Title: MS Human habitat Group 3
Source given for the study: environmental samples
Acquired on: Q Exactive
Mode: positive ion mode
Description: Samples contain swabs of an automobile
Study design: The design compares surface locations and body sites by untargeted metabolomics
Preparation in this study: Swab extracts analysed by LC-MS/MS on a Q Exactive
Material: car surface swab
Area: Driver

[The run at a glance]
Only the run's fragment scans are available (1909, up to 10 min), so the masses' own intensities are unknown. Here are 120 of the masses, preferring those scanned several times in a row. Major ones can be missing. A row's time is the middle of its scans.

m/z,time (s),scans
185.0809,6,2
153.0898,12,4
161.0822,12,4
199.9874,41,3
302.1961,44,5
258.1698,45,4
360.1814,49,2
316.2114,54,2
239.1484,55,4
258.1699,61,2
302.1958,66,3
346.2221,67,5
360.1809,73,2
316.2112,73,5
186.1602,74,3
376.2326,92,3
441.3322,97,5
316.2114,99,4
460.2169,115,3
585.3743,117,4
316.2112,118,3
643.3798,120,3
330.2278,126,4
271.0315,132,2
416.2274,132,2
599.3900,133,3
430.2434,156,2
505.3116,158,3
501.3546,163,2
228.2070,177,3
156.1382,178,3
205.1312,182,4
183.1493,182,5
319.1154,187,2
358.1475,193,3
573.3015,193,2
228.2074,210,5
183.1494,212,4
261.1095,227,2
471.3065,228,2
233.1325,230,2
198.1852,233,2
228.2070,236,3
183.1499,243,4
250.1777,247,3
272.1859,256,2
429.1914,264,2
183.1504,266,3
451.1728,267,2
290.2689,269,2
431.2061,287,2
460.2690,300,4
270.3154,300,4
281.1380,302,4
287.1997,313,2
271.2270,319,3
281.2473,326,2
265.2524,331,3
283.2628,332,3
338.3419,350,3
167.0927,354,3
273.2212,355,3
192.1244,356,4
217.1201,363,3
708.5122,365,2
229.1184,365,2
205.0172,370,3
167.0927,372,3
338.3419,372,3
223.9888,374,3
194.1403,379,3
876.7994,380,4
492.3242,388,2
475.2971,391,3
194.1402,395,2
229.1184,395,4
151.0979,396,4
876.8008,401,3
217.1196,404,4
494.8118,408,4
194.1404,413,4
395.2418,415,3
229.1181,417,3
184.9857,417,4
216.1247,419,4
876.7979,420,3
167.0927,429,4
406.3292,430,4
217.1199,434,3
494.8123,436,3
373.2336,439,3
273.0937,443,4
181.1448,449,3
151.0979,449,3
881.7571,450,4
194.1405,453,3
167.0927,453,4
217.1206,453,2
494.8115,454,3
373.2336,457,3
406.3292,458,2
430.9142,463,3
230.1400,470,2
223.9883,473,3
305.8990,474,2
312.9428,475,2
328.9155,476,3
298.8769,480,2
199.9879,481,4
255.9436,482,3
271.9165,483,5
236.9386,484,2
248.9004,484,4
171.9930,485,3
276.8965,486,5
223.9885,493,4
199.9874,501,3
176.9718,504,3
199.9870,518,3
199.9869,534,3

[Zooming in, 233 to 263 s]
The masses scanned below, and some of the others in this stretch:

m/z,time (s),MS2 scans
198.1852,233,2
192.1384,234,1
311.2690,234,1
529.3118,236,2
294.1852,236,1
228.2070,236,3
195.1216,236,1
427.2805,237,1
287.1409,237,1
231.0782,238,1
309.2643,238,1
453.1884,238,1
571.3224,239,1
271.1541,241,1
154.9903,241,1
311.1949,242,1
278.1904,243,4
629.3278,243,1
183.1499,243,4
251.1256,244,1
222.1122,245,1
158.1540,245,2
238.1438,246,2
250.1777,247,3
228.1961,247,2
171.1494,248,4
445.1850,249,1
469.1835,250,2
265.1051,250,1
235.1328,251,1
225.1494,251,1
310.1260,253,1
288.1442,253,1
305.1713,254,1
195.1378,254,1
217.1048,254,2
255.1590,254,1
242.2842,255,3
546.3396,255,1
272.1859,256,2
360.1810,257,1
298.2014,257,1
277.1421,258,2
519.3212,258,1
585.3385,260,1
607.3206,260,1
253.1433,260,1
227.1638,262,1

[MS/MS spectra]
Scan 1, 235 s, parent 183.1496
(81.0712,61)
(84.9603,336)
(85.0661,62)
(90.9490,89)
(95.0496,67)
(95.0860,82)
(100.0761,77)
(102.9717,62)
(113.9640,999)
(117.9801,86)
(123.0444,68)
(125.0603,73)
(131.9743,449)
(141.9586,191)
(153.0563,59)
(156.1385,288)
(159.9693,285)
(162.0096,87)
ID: Ion formula probably C10H19N2O+. This spectrum alone may not be enough to confirm it. Much of the strong signal is not assigned to this ion.

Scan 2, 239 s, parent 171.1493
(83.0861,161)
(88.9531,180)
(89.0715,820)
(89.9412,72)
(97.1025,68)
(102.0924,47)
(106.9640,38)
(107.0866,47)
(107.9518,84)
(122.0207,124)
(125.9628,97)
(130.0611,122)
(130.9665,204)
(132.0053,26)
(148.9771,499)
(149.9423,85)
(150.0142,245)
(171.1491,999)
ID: Ion formula C9H19N2O+; adduct and structure open. This scan alone may not settle the call.

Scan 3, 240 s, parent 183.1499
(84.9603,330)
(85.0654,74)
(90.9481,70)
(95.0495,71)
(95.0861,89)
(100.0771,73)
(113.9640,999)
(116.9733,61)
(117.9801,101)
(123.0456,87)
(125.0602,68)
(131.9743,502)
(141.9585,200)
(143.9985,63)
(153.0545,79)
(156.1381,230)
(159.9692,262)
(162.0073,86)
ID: Fragments with one fitting formula: 95.0861 C7H11+, 95.0495 C6H7O+, 85.0654 C5H9O+.

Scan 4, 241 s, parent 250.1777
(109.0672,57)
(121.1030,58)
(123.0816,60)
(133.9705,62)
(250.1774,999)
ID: Ion formula C13H25NNaO2+; adduct and structure open. This ion alone may not settle the call.

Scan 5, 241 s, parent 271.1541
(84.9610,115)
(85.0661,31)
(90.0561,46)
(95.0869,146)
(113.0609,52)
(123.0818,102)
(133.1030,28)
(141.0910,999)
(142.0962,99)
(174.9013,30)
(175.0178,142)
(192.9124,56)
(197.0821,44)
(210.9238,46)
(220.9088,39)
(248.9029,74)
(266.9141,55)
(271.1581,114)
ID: Ion formula probably C15H19N4O+. This spectrum alone may not be enough to confirm it. Estimated probability 0.80.
Peak formulas, by exact mass:
  197.0821 = C11H9N4+ loss of C4H10O
  271.1581 = precursor

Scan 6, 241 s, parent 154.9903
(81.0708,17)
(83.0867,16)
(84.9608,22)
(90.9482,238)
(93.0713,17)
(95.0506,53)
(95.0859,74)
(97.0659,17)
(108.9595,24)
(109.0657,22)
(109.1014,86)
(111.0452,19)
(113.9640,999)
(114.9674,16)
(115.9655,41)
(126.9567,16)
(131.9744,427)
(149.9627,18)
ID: Reads as iron adduct ion (FeC4H7N2O+). Estimated probability 0.92.

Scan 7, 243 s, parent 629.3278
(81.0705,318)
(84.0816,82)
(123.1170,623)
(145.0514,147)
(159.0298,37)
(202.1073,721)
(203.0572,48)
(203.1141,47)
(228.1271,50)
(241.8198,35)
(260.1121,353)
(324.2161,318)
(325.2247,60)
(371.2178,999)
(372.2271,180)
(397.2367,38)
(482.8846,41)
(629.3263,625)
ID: Fragments with one fitting formula: 145.0514 C7H5N4+, 123.1170 C9H15+, 84.0816 C5H10N+, 81.0705 C6H9+.

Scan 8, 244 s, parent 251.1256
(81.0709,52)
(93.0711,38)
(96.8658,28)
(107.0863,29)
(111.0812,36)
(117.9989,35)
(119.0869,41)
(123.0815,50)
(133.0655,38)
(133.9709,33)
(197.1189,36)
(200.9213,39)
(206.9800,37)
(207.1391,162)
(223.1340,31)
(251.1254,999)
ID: Ion formula C12H20NaO4+; adduct and structure open. This ion alone may not settle the call.

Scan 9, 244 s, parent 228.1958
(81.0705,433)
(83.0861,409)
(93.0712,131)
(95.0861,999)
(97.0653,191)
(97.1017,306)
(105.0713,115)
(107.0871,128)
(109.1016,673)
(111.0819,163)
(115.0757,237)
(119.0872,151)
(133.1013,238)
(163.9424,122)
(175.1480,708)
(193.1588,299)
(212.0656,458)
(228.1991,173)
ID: Ion formula C13H26NO2+; adduct and structure open. Estimated probability 1.00. Class: Fatty Acyls.
Peak formulas, by exact mass:
  81.0705 = C6H9+
  83.0861 = C6H11+
  95.0861 = C7H11+
  97.0653 = C6H9O+
  97.1017 = C7H13+
  109.1016 = C8H13+
  115.0757 = C6H11O2+
  133.1013 = C10H13+
  175.1480 = C13H19+ loss of 2 H2O + NH3
  193.1588 = C13H21O+ loss of H2O + NH3
  228.1991 = precursor

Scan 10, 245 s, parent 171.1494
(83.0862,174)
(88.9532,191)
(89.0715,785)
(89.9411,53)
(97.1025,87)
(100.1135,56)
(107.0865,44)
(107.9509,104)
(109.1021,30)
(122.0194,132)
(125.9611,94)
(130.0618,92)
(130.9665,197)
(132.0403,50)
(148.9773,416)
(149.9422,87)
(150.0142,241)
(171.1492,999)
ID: Ion formula probably C9H19N2O+.

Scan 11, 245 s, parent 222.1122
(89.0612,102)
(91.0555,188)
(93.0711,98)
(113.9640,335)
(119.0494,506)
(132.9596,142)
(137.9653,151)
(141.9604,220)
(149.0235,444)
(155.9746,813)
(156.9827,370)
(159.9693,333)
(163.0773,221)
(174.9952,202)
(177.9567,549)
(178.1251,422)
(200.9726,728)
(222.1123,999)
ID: Ion formula C12H16NO3+; adduct and structure open. This scan alone may not settle the call. Much of the strong signal is not assigned to this ion.

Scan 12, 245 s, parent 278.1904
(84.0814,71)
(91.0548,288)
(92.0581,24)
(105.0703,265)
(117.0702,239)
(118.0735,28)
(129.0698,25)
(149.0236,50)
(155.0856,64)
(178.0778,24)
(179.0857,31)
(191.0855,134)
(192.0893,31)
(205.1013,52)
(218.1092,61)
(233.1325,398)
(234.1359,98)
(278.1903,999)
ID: Ion formula C20H24N+; adduct and structure open. Estimated probability 1.00. Class: Dibenzocycloheptenes.
Peak formulas, by exact mass:
  84.0814 = C5H10N+
  91.0548 = C7H7+
  105.0703 = C8H9+
  117.0702 = C9H9+
  129.0698 = C10H9+
  155.0856 = C12H11+
  179.0857 = C14H11+ loss of C6H13N
  191.0855 = C15H11+ loss of C5H13N
  205.1013 = C16H13+ loss of C4H11N
  218.1092 = C17H14+•
  233.1325 = C18H17+ loss of C2H7N
  278.1903 = precursor

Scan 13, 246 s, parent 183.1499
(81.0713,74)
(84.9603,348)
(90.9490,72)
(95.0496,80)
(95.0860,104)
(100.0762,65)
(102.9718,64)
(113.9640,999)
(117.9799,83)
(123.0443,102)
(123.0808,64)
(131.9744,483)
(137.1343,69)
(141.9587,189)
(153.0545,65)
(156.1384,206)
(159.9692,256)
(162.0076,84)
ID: Ion formula probably C10H19N2O+. This spectrum alone may not be enough to confirm it. Much of the strong signal is not assigned to this ion.

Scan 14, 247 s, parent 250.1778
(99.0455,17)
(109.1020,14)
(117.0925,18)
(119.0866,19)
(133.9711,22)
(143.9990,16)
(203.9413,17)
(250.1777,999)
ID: Ion formula C13H25NNaO2+; adduct and structure open. This ion alone may not settle the call.

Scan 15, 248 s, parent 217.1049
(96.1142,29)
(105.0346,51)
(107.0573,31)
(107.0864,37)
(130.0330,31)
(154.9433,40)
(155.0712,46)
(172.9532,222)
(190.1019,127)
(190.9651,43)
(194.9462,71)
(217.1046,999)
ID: Likely inorganic or metal-containing ion. This scan alone may not settle the call. Estimated probability 0.78.

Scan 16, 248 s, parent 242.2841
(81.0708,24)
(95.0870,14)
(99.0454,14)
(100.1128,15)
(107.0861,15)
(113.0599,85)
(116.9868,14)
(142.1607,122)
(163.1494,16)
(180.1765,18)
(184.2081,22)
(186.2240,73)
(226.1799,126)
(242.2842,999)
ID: Ion formula C16H36N+; adduct and structure open.

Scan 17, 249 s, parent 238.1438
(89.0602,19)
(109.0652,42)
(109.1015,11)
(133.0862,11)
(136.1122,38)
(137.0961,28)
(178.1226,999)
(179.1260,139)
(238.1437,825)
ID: Likely formula C13H19NO3 ([M+H]+, ion C13H20NO3+). Estimated probability 0.77.
Peak formulas, by exact mass:
  109.0652 = C7H9O+
  178.1226 = C11H16NO+ loss of C2H4O2
  238.1437 = precursor

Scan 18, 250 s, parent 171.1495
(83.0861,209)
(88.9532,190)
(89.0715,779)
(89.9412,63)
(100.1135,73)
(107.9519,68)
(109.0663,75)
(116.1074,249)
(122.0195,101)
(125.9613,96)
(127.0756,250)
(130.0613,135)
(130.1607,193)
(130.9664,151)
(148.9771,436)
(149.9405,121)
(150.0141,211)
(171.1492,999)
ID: Likely formula C9H18N2O ([M+H]+, ion C9H19N2O+).

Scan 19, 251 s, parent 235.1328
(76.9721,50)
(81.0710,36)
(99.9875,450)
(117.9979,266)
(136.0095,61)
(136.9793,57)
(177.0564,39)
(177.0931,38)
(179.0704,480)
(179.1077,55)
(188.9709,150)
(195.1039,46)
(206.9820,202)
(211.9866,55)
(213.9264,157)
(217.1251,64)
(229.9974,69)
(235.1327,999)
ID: Ion formula probably C14H19O3+.

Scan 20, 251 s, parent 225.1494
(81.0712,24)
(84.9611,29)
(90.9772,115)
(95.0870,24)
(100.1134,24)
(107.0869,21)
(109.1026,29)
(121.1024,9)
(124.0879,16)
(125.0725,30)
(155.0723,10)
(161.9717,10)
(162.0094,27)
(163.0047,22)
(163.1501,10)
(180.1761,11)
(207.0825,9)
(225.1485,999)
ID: Ion formula probably C13H21O3+. Possibly formed in the source.

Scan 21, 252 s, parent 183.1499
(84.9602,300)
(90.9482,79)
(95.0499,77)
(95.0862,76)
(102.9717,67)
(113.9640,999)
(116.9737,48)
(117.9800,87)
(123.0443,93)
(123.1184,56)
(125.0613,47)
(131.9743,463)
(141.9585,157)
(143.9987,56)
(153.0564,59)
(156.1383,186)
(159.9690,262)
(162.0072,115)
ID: Ion formula probably C10H19N2O+. This spectrum alone may not be enough to confirm it. Much of the strong signal is not assigned to this ion.

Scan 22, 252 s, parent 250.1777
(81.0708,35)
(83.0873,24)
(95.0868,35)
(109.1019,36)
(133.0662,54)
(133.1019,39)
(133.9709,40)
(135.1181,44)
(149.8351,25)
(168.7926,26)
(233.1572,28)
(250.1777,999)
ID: Ion formula C13H25NNaO2+; adduct and structure open. This ion alone may not settle the call.

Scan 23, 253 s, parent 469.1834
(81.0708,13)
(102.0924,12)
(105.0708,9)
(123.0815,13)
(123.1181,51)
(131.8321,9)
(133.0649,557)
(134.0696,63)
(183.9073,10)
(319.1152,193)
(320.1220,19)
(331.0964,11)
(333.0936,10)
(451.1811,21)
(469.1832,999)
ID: Ion formula probably C24H30NaO8+. Estimated probability 0.54.
Peak formulas, by exact mass:
  123.1181 = C9H15+
  133.0649 = C9H9O+
  319.1152 = C15H20NaO6+
  469.1832 = precursor

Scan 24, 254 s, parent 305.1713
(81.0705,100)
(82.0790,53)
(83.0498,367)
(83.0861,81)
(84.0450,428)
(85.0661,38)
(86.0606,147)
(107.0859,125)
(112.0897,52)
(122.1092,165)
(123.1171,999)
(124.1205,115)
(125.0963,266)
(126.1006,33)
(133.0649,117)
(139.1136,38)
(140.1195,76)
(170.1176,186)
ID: Formula candidates: C13H25N2O6+ 0.17. Fragments with one fitting formula: 125.0963 C8H13O+, 123.1171 C9H15+, 107.0859 C8H11+, 86.0606 C4H8NO+, 84.0450 C4H6NO+, 83.0861 C6H11+, 83.0498 C5H7O+, 81.0705 C6H9+.

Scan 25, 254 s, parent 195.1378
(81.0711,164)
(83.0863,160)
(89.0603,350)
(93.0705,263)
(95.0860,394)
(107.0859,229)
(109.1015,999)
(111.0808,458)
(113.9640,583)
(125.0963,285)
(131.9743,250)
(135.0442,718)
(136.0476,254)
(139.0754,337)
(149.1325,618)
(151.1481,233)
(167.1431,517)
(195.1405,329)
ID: Ion formula C12H19O2+; adduct and structure open. Estimated probability 1.00.
Peak formulas, by exact mass:
  83.0863 = C6H11+
  93.0705 = C7H9+
  95.0860 = C7H11+
  107.0859 = C8H11+ loss of C4H8O2
  109.1015 = C8H13+ loss of C4H6O2
  111.0808 = C7H11O+ loss of C5H8O
  125.0963 = C8H13O+ loss of C4H6O
  139.0754 = C8H11O2+ loss of C4H8
  149.1325 = C11H17+ loss of CH2O2
  151.1481 = C11H19+ loss of CO2
  167.1431 = C11H19O+ loss of CO
  195.1405 = precursor

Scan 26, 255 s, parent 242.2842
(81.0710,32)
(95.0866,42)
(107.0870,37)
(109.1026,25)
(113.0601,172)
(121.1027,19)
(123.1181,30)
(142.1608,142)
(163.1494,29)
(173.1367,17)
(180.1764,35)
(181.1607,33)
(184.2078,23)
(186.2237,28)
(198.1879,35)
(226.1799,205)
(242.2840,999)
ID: Ion formula C16H36N+; adduct and structure open. This scan alone may not settle the call.

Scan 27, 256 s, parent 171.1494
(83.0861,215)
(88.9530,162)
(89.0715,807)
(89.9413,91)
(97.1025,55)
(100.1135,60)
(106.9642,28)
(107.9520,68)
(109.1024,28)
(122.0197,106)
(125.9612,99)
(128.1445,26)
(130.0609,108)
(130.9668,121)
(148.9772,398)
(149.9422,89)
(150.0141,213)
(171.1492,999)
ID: Likely formula C9H18N2O ([M+H]+, ion C9H19N2O+).

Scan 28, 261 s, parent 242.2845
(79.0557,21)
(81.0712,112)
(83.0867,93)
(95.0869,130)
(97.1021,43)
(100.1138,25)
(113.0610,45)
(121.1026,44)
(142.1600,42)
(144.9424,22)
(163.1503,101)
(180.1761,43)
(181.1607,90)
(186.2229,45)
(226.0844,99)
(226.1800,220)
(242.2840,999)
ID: Ion formula C16H36N+; adduct and structure open. This scan alone may not settle the call.

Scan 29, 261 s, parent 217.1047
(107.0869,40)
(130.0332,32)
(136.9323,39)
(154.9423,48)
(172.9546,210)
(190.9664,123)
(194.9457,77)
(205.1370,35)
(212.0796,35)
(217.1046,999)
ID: Likely inorganic or metal-containing ion. This scan alone may not settle the call. Estimated probability 0.78.

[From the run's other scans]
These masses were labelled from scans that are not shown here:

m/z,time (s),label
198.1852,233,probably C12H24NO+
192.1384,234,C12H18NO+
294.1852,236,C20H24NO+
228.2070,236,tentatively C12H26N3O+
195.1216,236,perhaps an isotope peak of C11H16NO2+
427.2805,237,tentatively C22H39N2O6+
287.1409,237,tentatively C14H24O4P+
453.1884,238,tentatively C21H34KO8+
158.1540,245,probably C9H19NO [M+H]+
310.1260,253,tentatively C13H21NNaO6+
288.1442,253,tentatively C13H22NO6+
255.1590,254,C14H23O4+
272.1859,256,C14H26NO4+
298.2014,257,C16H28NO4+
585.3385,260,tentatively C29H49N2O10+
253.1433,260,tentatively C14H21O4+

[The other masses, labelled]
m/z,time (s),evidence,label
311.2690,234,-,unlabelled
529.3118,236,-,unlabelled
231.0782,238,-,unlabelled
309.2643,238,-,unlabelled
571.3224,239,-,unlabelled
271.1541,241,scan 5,tentatively C15H19N4O+
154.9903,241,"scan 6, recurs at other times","probably an iron adduct ion (perhaps background, or a peak's tail)"
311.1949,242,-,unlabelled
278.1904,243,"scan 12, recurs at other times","C20H24N+ (perhaps background, or a peak's tail)"
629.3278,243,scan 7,unlabelled
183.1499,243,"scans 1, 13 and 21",tentatively C10H19N2O+ (the spectrum may be mixed)
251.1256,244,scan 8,probably C12H20NaO4+
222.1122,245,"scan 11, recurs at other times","probably C12H16NO3+ (the spectrum may be mixed) (perhaps background, or a peak's tail)"
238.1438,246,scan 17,probably C13H19NO3 [M+H]+
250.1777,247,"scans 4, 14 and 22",probably C13H25NNaO2+
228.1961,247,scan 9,C13H26NO2+
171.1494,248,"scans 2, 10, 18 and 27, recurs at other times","probably C9H18N2O [M+H]+ (perhaps background, or a peak's tail)"
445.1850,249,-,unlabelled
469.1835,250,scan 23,tentatively C24H30NaO8+
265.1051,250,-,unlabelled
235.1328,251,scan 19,tentatively C14H19O3+
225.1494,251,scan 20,tentatively C13H21O3+
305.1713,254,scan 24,unlabelled
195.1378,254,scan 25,C12H19O2+
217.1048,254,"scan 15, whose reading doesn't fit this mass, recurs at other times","unlabelled (perhaps background, or a peak's tail)"
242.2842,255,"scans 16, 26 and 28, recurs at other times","probably C16H36N+ (perhaps background, or a peak's tail)"
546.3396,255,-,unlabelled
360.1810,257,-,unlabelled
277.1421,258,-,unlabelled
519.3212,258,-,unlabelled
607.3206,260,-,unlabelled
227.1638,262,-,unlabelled